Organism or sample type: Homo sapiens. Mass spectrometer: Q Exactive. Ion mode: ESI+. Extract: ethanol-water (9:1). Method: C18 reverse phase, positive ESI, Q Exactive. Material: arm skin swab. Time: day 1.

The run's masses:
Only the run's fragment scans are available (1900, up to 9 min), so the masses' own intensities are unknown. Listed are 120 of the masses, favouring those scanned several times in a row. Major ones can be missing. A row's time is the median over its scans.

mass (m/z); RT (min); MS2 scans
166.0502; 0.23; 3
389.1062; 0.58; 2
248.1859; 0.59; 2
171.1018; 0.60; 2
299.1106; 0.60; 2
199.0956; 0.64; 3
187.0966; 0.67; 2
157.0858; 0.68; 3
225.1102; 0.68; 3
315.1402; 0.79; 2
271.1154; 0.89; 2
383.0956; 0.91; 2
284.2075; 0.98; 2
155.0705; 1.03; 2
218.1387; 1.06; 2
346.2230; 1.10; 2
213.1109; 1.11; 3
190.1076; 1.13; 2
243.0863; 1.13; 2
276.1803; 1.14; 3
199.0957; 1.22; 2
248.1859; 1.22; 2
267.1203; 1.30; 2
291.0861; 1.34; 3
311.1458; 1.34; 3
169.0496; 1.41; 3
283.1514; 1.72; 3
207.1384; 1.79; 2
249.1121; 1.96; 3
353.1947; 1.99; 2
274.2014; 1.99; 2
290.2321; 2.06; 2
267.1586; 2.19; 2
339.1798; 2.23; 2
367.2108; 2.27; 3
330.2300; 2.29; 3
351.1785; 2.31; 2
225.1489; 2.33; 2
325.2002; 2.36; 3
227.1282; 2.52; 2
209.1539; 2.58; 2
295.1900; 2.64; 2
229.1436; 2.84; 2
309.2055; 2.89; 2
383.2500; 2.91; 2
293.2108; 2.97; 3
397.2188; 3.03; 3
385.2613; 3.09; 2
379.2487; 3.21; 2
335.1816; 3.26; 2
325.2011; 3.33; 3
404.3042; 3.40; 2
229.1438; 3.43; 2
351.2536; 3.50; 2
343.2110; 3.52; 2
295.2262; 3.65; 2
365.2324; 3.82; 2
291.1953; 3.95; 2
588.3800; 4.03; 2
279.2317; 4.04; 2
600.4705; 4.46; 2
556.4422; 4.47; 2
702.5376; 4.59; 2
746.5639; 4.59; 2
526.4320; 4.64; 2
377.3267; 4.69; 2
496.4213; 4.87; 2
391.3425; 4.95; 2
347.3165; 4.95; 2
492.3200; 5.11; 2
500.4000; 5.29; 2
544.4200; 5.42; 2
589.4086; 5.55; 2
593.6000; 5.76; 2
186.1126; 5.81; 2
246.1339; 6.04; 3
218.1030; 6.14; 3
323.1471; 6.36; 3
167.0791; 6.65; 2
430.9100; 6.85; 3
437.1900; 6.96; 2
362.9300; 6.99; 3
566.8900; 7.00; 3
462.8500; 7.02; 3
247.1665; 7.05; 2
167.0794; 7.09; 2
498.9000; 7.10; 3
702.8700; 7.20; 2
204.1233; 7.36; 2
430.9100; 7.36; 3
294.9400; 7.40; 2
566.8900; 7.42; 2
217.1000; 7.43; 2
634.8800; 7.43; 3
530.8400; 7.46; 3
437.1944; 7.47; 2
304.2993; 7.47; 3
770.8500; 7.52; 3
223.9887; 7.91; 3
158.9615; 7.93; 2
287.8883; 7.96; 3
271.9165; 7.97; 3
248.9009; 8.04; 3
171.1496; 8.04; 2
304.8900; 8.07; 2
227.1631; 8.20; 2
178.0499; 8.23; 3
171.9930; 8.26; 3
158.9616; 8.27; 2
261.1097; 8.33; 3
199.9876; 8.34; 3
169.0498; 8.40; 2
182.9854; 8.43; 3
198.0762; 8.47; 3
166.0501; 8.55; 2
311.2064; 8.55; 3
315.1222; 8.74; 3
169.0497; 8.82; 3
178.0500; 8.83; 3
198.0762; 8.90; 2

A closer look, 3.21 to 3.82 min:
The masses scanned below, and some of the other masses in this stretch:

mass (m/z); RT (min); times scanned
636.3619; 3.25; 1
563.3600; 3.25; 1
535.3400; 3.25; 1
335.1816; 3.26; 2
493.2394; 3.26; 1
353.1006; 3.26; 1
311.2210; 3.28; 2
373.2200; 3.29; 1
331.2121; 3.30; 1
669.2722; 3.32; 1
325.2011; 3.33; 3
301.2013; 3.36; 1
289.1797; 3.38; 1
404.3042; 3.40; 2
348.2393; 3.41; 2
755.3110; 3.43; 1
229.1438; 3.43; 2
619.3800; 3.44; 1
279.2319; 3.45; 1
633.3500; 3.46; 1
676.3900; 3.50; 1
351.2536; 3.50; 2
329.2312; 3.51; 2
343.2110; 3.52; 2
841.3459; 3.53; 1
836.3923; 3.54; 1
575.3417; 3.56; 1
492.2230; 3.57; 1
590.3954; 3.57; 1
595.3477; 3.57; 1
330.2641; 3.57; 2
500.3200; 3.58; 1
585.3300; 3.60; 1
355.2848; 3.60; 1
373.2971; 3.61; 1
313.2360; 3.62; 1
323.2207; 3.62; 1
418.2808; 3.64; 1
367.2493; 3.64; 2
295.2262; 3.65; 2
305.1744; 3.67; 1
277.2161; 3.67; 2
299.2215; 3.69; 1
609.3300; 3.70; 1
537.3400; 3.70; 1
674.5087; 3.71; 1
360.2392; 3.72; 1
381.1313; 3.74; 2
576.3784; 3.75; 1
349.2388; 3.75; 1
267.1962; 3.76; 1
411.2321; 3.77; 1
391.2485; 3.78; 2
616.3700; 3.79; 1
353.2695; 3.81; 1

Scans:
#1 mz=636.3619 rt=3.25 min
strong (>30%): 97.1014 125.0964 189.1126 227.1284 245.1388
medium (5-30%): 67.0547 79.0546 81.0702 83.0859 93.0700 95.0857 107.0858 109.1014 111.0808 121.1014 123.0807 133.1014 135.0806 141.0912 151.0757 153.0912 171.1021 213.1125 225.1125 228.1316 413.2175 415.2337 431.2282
Ion formula probably C30H54NO13+.
Peak assignments: 67.0547 = C5H7+; 79.0546 = C6H7+; 81.0702 = C6H9+; 83.0859 = C6H11+; 93.0700 = C7H9+; 95.0857 = C7H11+; 97.1014 = C7H13+; 107.0858 = C8H11+; 109.1014 = C8H13+; 111.0808 = C7H11O+; 133.1014 = C10H13+; 135.0806 = C9H11O+; 141.0912 = C8H13O2+; 151.0757 = C9H11O2+; 153.0912 = C9H13O2+; 171.1021 = C9H15O3+; 189.1126 = C9H17O4+; 213.1125 = C11H17O4+; 225.1125 = C12H17O4+; 227.1284 = C12H19O4+; 245.1388 = C12H21O5+; 413.2175 = C21H33O8+; 415.2337 = C21H35O8+; 431.2282 = C21H35O9+

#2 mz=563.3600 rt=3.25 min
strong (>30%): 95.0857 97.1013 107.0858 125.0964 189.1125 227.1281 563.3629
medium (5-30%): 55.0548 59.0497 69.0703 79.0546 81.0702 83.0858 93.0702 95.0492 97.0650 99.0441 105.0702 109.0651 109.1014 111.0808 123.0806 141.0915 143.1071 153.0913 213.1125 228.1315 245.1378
Small ions: 141.0915 C8H13O2+, 109.1014 C8H13+, 107.0858 C8H11+, 105.0702 C8H9+, 97.1013 C7H13+, 95.0857 C7H11+, 93.0702 C7H9+, 83.0858 C6H11+, 81.0702 C6H9+, 79.0546 C6H7+, 69.0703 C5H9+, 59.0497 C3H7O+, 55.0548 C4H7+. Candidate ion formulas, none certain: C32H51O8+ 0.34.

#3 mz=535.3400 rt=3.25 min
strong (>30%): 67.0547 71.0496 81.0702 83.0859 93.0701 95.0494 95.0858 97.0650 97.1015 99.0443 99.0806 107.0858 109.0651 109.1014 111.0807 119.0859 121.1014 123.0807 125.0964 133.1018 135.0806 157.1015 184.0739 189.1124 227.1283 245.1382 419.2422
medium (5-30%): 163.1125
Small ions: 163.1125 C11H15O+, 157.1015 C12H13+, 133.1018 C10H13+, 119.0859 C9H11+, 109.1014 C8H13+, 107.0858 C8H11+, 97.1015 C7H13+, 95.0858 C7H11+, 93.0701 C7H9+, 83.0859 C6H11+, 81.0702 C6H9+, 71.0496 C4H7O+, 67.0547 C5H7+. Candidate ion formulas, none certain: C29H47N2O7+ 0.10.

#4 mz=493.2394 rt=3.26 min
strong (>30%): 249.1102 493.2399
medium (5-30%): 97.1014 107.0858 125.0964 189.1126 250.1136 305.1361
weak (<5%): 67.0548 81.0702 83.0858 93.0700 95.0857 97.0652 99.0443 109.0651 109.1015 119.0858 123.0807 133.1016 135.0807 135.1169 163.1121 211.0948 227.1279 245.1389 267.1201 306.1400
Ion C24H38NaO9+, likely [M+Na]+ of C24H38O9; structure open. Estimated probability 0.86.
Peak assignments: 81.0702 = C6H9+; 93.0700 = C7H9+; 95.0857 = C7H11+; 97.1014 = C7H13+; 99.0443 = C5H7O2+; 107.0858 = C8H11+; 109.0651 = C7H9O+; 109.1015 = C8H13+; 135.0807 = C9H11O+; 163.1121 = C11H15O+; 189.1126 = C9H17O4+; 211.0948 = C9H16NaO4+; 227.1279 = C12H19O4+; 245.1389 = C12H21O5+; 249.1102 = C12H18NaO4+; 267.1201 = C12H20NaO5+; 305.1361 = C15H22NaO5+; 493.2399 = C24H38NaO9+ precursor

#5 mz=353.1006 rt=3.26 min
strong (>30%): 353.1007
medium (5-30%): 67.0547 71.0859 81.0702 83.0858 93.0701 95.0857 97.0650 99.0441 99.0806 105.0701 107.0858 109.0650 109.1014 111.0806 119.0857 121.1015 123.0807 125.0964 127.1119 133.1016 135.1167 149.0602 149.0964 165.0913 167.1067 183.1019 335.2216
Ion formula probably C18H18NaO6+. Estimated probability 0.56.
Peak assignments: 67.0547 = C5H7+; 71.0859 = C5H11+; 81.0702 = C6H9+; 83.0858 = C6H11+; 93.0701 = C7H9+; 95.0857 = C7H11+; 97.0650 = C6H9O+; 99.0441 = C5H7O2+; 99.0806 = C6H11O+; 105.0701 = C8H9+; 107.0858 = C8H11+; 109.0650 = C7H9O+; 109.1014 = C8H13+; 111.0806 = C7H11O+; 119.0857 = C9H11+; 133.1016 = C10H13+; 135.1167 = C10H15+; 149.0602 = C9H9O2+; 149.0964 = C10H13O+; 165.0913 = C10H13O2+; 167.1067 = C10H15O2+; 183.1019 = C10H15O3+; 353.1007 = C18H18NaO6+ precursor

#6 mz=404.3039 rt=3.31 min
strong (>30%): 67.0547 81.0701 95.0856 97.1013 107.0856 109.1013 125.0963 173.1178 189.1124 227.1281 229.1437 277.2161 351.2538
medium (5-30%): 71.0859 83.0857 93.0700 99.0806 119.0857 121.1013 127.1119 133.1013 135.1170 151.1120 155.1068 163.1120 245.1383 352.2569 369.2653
Ion formula probably C21H42NO6+. A better scan would help confirm this. Estimated probability 0.74.
Peak assignments: 67.0547 = C5H7+; 71.0859 = C5H11+; 81.0701 = C6H9+; 83.0857 = C6H11+; 93.0700 = C7H9+; 95.0856 = C7H11+; 97.1013 = C7H13+; 99.0806 = C6H11O+; 107.0856 = C8H11+; 109.1013 = C8H13+; 119.0857 = C9H11+; 127.1119 = C8H15O+; 133.1013 = C10H13+; 135.1170 = C10H15+; 151.1120 = C10H15O+; 155.1068 = C9H15O2+; 163.1120 = C11H15O+; 173.1178 = C9H17O3+; 189.1124 = C9H17O4+; 229.1437 = C12H21O4+; 245.1383 = C12H21O5+; 277.2161 = C18H29O2+; 351.2538 = C21H35O4+; 369.2653 = C21H37O5+

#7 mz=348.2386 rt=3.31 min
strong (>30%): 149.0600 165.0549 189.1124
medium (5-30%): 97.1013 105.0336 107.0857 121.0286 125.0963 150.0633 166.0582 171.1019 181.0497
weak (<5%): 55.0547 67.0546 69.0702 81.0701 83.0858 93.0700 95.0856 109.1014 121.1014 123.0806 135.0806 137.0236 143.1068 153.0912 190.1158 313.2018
Ion C17H34NO6+, likely [M+NH4]+ of C17H30O6; structure open. Estimated probability 0.87.
Peak assignments: 83.0858 = C6H11+; 97.1013 = C7H13+; 105.0336 = C7H5O+; 107.0857 = C8H11+; 121.0286 = C7H5O2+; 143.1068 = C8H15O2+; 149.0600 = C9H9O2+; 165.0549 = C9H9O3+; 171.1019 = C9H15O3+; 181.0497 = C9H9O4+; 189.1124 = C9H17O4+; 313.2018 = C17H29O5+

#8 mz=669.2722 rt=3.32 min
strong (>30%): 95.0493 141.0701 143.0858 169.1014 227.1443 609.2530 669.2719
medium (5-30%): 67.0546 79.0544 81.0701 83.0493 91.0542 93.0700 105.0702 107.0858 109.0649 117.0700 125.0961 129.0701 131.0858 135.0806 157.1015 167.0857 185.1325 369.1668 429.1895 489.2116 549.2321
Ion C30H46NaO15+, likely [M+Na]+ of C30H46O15; structure open. This ion alone may not settle the call. Estimated probability 0.86.
Peak assignments: 67.0546 = C5H7+; 79.0544 = C6H7+; 81.0701 = C6H9+; 83.0493 = C5H7O+; 91.0542 = C7H7+; 93.0700 = C7H9+; 95.0493 = C6H7O+; 105.0702 = C8H9+; 107.0858 = C8H11+; 109.0649 = C7H9O+; 117.0700 = C9H9+; 129.0701 = C10H9+; 131.0858 = C10H11+; 135.0806 = C9H11O+; 141.0701 = C11H9+; 143.0858 = C11H11+; 157.1015 = C12H13+; 167.0857 = C13H11+; 169.1014 = C13H13+; 185.1325 = C14H17+; 227.1443 = C16H19O+; 369.1668 = C20H26NaO5+; 429.1895 = C22H30NaO7+; 489.2116 = C24H34NaO9+; 609.2530 = C28H42NaO13+; 669.2719 = C30H46NaO15+ precursor

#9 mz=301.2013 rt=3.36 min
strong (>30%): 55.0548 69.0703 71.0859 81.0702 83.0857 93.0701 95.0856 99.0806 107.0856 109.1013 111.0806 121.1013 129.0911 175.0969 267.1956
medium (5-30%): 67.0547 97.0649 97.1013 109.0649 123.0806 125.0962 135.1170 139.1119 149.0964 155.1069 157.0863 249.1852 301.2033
Ion formula probably C16H29O5+. Estimated probability 0.51.
Peak assignments: 55.0548 = C4H7+; 67.0547 = C5H7+; 69.0703 = C5H9+; 71.0859 = C5H11+; 81.0702 = C6H9+; 83.0857 = C6H11+; 93.0701 = C7H9+; 95.0856 = C7H11+; 97.0649 = C6H9O+; 97.1013 = C7H13+; 99.0806 = C6H11O+; 107.0856 = C8H11+; 109.0649 = C7H9O+; 109.1013 = C8H13+; 111.0806 = C7H11O+; 129.0911 = C7H13O2+; 135.1170 = C10H15+; 139.1119 = C9H15O+; 149.0964 = C10H13O+; 155.1069 = C9H15O2+; 157.0863 = C8H13O3+; 175.0969 = C8H15O4+; 301.2033 = C16H29O5+ precursor

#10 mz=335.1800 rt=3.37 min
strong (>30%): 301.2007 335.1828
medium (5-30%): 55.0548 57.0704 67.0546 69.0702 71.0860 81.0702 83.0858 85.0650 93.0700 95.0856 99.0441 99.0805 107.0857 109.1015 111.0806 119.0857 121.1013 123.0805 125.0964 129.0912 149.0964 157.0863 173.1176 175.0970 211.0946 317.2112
Small ions: 119.0857 C9H11+, 109.1015 C8H13+, 107.0857 C8H11+, 95.0856 C7H11+, 93.0700 C7H9+, 83.0858 C6H11+, 81.0702 C6H9+, 71.0860 C5H11+, 69.0702 C5H9+, 67.0546 C5H7+, 57.0704 C4H9+, 55.0548 C4H7+.

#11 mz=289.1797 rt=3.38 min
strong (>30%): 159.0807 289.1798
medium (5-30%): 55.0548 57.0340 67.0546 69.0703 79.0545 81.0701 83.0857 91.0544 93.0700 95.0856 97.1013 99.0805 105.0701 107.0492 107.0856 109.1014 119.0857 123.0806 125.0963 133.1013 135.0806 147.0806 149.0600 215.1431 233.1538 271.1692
Ion formula C18H25O3+; adduct and structure open. Estimated probability 1.00.
Peak assignments: 55.0548 = C4H7+; 57.0340 = C3H5O+; 67.0546 = C5H7+; 69.0703 = C5H9+; 79.0545 = C6H7+; 81.0701 = C6H9+; 83.0857 = C6H11+; 91.0544 = C7H7+; 93.0700 = C7H9+; 95.0856 = C7H11+; 97.1013 = C7H13+; 99.0805 = C6H11O+; 105.0701 = C8H9+; 107.0492 = C7H7O+; 107.0856 = C8H11+; 109.1014 = C8H13+; 119.0857 = C9H11+; 133.1013 = C10H13+; 135.0806 = C9H11O+; 147.0806 = C10H11O+; 149.0600 = C9H9O2+; 159.0807 = C11H11O+; 215.1431 = C15H19O+; 233.1538 = C15H21O2+; 271.1692 = C18H23O2+; 289.1798 = C18H25O3+ precursor

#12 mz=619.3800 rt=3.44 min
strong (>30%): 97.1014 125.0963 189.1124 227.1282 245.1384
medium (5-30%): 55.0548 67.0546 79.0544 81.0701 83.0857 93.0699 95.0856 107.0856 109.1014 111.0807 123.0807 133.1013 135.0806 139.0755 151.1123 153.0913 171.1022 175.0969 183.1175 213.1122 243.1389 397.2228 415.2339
Ion formula probably C30H55N2O11+. This ion alone may not settle the call. Estimated probability 0.61.
Peak assignments: 55.0548 = C4H7+; 67.0546 = C5H7+; 79.0544 = C6H7+; 81.0701 = C6H9+; 83.0857 = C6H11+; 93.0699 = C7H9+; 95.0856 = C7H11+; 97.1014 = C7H13+; 107.0856 = C8H11+; 109.1014 = C8H13+; 111.0807 = C7H11O+; 133.1013 = C10H13+; 135.0806 = C9H11O+; 139.0755 = C8H11O2+; 151.1123 = C10H15O+; 153.0913 = C9H13O2+; 171.1022 = C9H15O3+; 175.0969 = C8H15O4+; 183.1175 = C14H15+; 189.1124 = C9H17O4+; 213.1122 = C11H17O4+; 227.1282 = C12H19O4+; 243.1389 = C16H19O2+; 245.1384 = C12H21O5+; 397.2228 = C21H33O7+; 415.2339 = C21H35O8+

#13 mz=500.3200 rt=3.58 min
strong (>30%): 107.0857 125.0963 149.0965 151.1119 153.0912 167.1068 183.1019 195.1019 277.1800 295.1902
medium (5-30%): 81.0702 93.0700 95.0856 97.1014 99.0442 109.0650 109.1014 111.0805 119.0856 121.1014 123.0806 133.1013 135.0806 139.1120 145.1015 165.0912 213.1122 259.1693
Ion C26H46NO8+, likely [M+NH4]+ of C26H42O8; structure open. Estimated probability 0.94.
Peak assignments: 81.0702 = C6H9+; 93.0700 = C7H9+; 95.0856 = C7H11+; 97.1014 = C7H13+; 99.0442 = C5H7O2+; 107.0857 = C8H11+; 109.0650 = C7H9O+; 109.1014 = C8H13+; 111.0805 = C7H11O+; 119.0856 = C9H11+; 133.1013 = C10H13+; 135.0806 = C9H11O+; 139.1120 = C9H15O+; 145.1015 = C11H13+; 149.0965 = C10H13O+; 151.1119 = C10H15O+; 153.0912 = C9H13O2+; 165.0912 = C10H13O2+; 167.1068 = C10H15O2+; 183.1019 = C10H15O3+; 195.1019 = C11H15O3+; 213.1122 = C11H17O4+; 259.1693 = C17H23O2+; 277.1800 = C17H25O3+; 295.1902 = C17H27O4+

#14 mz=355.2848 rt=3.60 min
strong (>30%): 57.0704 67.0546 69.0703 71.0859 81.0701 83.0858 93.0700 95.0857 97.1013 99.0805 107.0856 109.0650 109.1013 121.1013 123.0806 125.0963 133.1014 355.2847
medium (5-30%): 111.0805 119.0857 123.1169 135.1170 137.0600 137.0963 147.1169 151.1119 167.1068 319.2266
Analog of FA 18:2;O; mass difference +58.0419, +C3H6O. (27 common, 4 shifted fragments) So [M+H]+ of C21H38O4. The formula is firmer than the structure.
Peak assignments: 57.0704 = C4H9+; 67.0546 = C5H7+; 69.0703 = C5H9+; 71.0859 = C5H11+; 81.0701 = C6H9+; 83.0858 = C6H11+; 93.0700 = C7H9+; 95.0857 = C7H11+; 97.1013 = C7H13+; 99.0805 = C6H11O+; 107.0856 = C8H11+; 109.1013 = C8H13+; 111.0805 = C7H11O+; 119.0857 = C9H11+; 123.1169 = C9H15+; 133.1014 = C10H13+; 135.1170 = C10H15+; 137.0963 = C9H13O+; 147.1169 = C11H15+; 151.1119 = C10H15O+; 355.2847 = C21H39O4+ precursor

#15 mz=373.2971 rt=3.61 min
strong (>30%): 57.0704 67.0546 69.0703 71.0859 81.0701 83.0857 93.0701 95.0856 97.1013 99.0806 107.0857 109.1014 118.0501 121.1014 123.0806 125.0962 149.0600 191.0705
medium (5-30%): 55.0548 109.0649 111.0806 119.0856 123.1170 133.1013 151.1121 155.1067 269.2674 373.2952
Ion formula C21H41O5+; adduct and structure open. This ion alone may not settle the call. Estimated probability 0.93.
Peak assignments: 55.0548 = C4H7+; 57.0704 = C4H9+; 67.0546 = C5H7+; 69.0703 = C5H9+; 71.0859 = C5H11+; 81.0701 = C6H9+; 83.0857 = C6H11+; 93.0701 = C7H9+; 95.0856 = C7H11+; 97.1013 = C7H13+; 99.0806 = C6H11O+; 107.0857 = C8H11+; 109.0649 = C7H9O+; 109.1014 = C8H13+; 111.0806 = C7H11O+; 119.0856 = C9H11+; 123.1170 = C9H15+; 133.1013 = C10H13+; 149.0600 = C9H9O2+; 151.1121 = C10H15O+; 155.1067 = C9H15O2+; 373.2952 = C21H41O5+ precursor

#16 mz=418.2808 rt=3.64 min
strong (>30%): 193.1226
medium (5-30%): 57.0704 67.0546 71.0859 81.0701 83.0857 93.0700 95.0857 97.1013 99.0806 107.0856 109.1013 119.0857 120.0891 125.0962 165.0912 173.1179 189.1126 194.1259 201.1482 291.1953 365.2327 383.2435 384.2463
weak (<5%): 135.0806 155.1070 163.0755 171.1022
Ion C21H40NO7+, likely [M+NH4]+ of C21H36O7; structure open. Estimated probability 0.81.
Peak assignments: 57.0704 = C4H9+; 67.0546 = C5H7+; 71.0859 = C5H11+; 81.0701 = C6H9+; 83.0857 = C6H11+; 93.0700 = C7H9+; 95.0857 = C7H11+; 97.1013 = C7H13+; 99.0806 = C6H11O+; 107.0856 = C8H11+; 109.1013 = C8H13+; 119.0857 = C9H11+; 135.0806 = C9H11O+; 155.1070 = C9H15O2+; 163.0755 = C10H11O2+; 165.0912 = C10H13O2+; 171.1022 = C9H15O3+; 173.1179 = C9H17O3+; 189.1126 = C9H17O4+; 193.1226 = C12H17O2+; 201.1482 = C11H21O3+; 291.1953 = C18H27O3+; 365.2327 = C21H33O5+; 383.2435 = C21H35O6+

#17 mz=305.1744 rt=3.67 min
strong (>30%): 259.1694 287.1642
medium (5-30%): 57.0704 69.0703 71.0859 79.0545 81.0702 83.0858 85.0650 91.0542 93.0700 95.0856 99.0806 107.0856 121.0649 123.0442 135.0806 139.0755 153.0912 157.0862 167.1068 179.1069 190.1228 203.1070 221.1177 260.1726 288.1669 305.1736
Ion formula C18H25O4+; adduct and structure open. Estimated probability 0.97.
Peak assignments: 57.0704 = C4H9+; 69.0703 = C5H9+; 71.0859 = C5H11+; 79.0545 = C6H7+; 81.0702 = C6H9+; 83.0858 = C6H11+; 85.0650 = C5H9O+; 91.0542 = C7H7+; 93.0700 = C7H9+; 95.0856 = C7H11+; 99.0806 = C6H11O+; 107.0856 = C8H11+; 121.0649 = C8H9O+; 123.0442 = C7H7O2+; 135.0806 = C9H11O+; 139.0755 = C8H11O2+; 153.0912 = C9H13O2+; 157.0862 = C8H13O3+; 167.1068 = C10H15O2+; 179.1069 = C11H15O2+; 203.1070 = C13H15O2+; 221.1177 = C13H17O3+; 259.1694 = C17H23O2+; 287.1642 = C18H23O3+; 305.1736 = C18H25O4+ precursor

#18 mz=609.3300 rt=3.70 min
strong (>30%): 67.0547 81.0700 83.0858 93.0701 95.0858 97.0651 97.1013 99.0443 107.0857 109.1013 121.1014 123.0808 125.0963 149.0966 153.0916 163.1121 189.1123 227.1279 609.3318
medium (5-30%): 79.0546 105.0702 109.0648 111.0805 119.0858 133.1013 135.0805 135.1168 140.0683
Small ions: 149.0966 C10H13O+, 135.1168 C10H15+, 133.1013 C10H13+, 119.0858 C9H11+, 109.1013 C8H13+, 107.0857 C8H11+, 105.0702 C8H9+, 97.1013 C7H13+, 95.0858 C7H11+, 93.0701 C7H9+, 83.0858 C6H11+, 81.0700 C6H9+, 79.0546 C6H7+, 67.0547 C5H7+. Candidate ion formulas, none certain: C32H49O11+ 0.11. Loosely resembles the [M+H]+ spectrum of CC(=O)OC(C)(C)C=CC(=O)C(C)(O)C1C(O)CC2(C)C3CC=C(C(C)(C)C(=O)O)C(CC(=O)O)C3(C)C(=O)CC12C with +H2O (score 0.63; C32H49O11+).

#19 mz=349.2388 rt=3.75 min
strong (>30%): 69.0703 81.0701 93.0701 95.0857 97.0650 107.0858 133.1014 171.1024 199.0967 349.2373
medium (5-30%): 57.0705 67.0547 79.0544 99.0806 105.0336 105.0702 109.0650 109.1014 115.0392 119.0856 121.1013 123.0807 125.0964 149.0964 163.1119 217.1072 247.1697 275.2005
Ion formula C21H33O4+; adduct and structure open. Estimated probability 0.99.
Peak assignments: 57.0705 = C4H9+; 67.0547 = C5H7+; 69.0703 = C5H9+; 79.0544 = C6H7+; 81.0701 = C6H9+; 93.0701 = C7H9+; 95.0857 = C7H11+; 97.0650 = C6H9O+; 99.0806 = C6H11O+; 105.0336 = C7H5O+; 105.0702 = C8H9+; 107.0858 = C8H11+; 109.0650 = C7H9O+; 109.1014 = C8H13+; 115.0392 = C5H7O3+; 119.0856 = C9H11+; 133.1014 = C10H13+; 149.0964 = C10H13O+; 163.1119 = C11H15O+; 171.1024 = C9H15O3+; 199.0967 = C10H15O4+; 247.1697 = C16H23O2+; 275.2005 = C18H27O2+; 349.2373 = C21H33O4+ precursor

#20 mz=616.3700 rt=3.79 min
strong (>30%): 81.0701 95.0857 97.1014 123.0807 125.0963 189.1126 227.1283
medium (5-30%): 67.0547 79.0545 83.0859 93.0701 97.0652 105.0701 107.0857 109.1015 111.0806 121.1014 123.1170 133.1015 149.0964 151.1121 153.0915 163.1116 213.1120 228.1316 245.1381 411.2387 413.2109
Ion formula probably C31H54NO11+. Estimated probability 0.59.
Peak assignments: 67.0547 = C5H7+; 79.0545 = C6H7+; 81.0701 = C6H9+; 83.0859 = C6H11+; 93.0701 = C7H9+; 95.0857 = C7H11+; 97.0652 = C6H9O+; 97.1014 = C7H13+; 105.0701 = C8H9+; 107.0857 = C8H11+; 109.1015 = C8H13+; 111.0806 = C7H11O+; 123.1170 = C9H15+; 133.1015 = C10H13+; 149.0964 = C10H13O+; 151.1121 = C10H15O+; 153.0915 = C9H13O2+; 163.1116 = C11H15O+; 189.1126 = C9H17O4+; 213.1120 = C11H17O4+; 227.1283 = C12H19O4+; 245.1381 = C12H21O5+; 411.2387 = C22H35O7+

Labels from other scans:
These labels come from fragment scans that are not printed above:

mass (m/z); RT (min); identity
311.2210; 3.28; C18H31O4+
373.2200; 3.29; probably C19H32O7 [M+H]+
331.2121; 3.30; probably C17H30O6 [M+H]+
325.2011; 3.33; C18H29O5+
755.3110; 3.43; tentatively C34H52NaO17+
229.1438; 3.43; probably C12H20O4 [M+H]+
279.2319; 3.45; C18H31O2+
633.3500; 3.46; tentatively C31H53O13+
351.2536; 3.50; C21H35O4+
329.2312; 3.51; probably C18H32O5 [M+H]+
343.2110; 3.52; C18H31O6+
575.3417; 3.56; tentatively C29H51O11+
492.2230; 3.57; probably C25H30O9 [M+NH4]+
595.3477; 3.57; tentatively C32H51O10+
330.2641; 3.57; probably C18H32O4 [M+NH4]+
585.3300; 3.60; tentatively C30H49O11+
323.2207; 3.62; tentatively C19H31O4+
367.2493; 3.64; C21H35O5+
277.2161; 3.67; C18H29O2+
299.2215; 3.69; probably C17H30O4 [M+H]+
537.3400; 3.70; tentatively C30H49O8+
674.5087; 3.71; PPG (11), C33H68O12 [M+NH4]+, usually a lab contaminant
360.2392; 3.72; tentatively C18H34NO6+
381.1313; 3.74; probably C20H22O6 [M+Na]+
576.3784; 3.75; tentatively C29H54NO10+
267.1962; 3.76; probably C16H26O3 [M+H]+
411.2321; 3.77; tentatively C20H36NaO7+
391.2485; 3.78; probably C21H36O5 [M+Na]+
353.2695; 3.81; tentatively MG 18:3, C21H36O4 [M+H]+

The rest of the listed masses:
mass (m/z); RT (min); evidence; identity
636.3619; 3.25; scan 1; tentatively C30H54NO13+
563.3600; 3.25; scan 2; unlabelled
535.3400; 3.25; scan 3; unlabelled
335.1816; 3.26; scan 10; unlabelled
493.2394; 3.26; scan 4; probably C24H38O9 [M+Na]+
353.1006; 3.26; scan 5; tentatively C18H18NaO6+
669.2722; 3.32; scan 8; probably C30H46O15 [M+Na]+
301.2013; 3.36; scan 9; tentatively C16H29O5+
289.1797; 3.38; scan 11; C18H25O3+
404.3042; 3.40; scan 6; tentatively C21H42NO6+
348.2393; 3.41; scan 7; probably C17H30O6 [M+NH4]+
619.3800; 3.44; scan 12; tentatively C30H55N2O11+
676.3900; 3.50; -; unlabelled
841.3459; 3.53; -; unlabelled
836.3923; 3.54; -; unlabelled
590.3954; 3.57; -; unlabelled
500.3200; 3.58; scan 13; probably C26H42O8 [M+NH4]+
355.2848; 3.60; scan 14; probably C21H38O4 [M+H]+
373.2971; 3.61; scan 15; probably C21H41O5+
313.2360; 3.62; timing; probably [M+H]+ of the molecule that gives 330.2641 (C18H32O4)
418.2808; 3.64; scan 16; probably C21H36O7 [M+NH4]+
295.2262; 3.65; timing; probably [M+H-H2O]+ of the molecule that gives 330.2641 (C18H32O4)
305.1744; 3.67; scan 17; C18H25O4+
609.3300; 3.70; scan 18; unlabelled
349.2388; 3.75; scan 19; C21H33O4+
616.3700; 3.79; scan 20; tentatively C31H54NO11+

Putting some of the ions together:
- At 3.57 min, 3 masses probably come from one molecule, C18H32O4: 330.2641 [M+NH4]+, 313.2360 [M+H]+ and 295.2262 [M+H-H2O]+.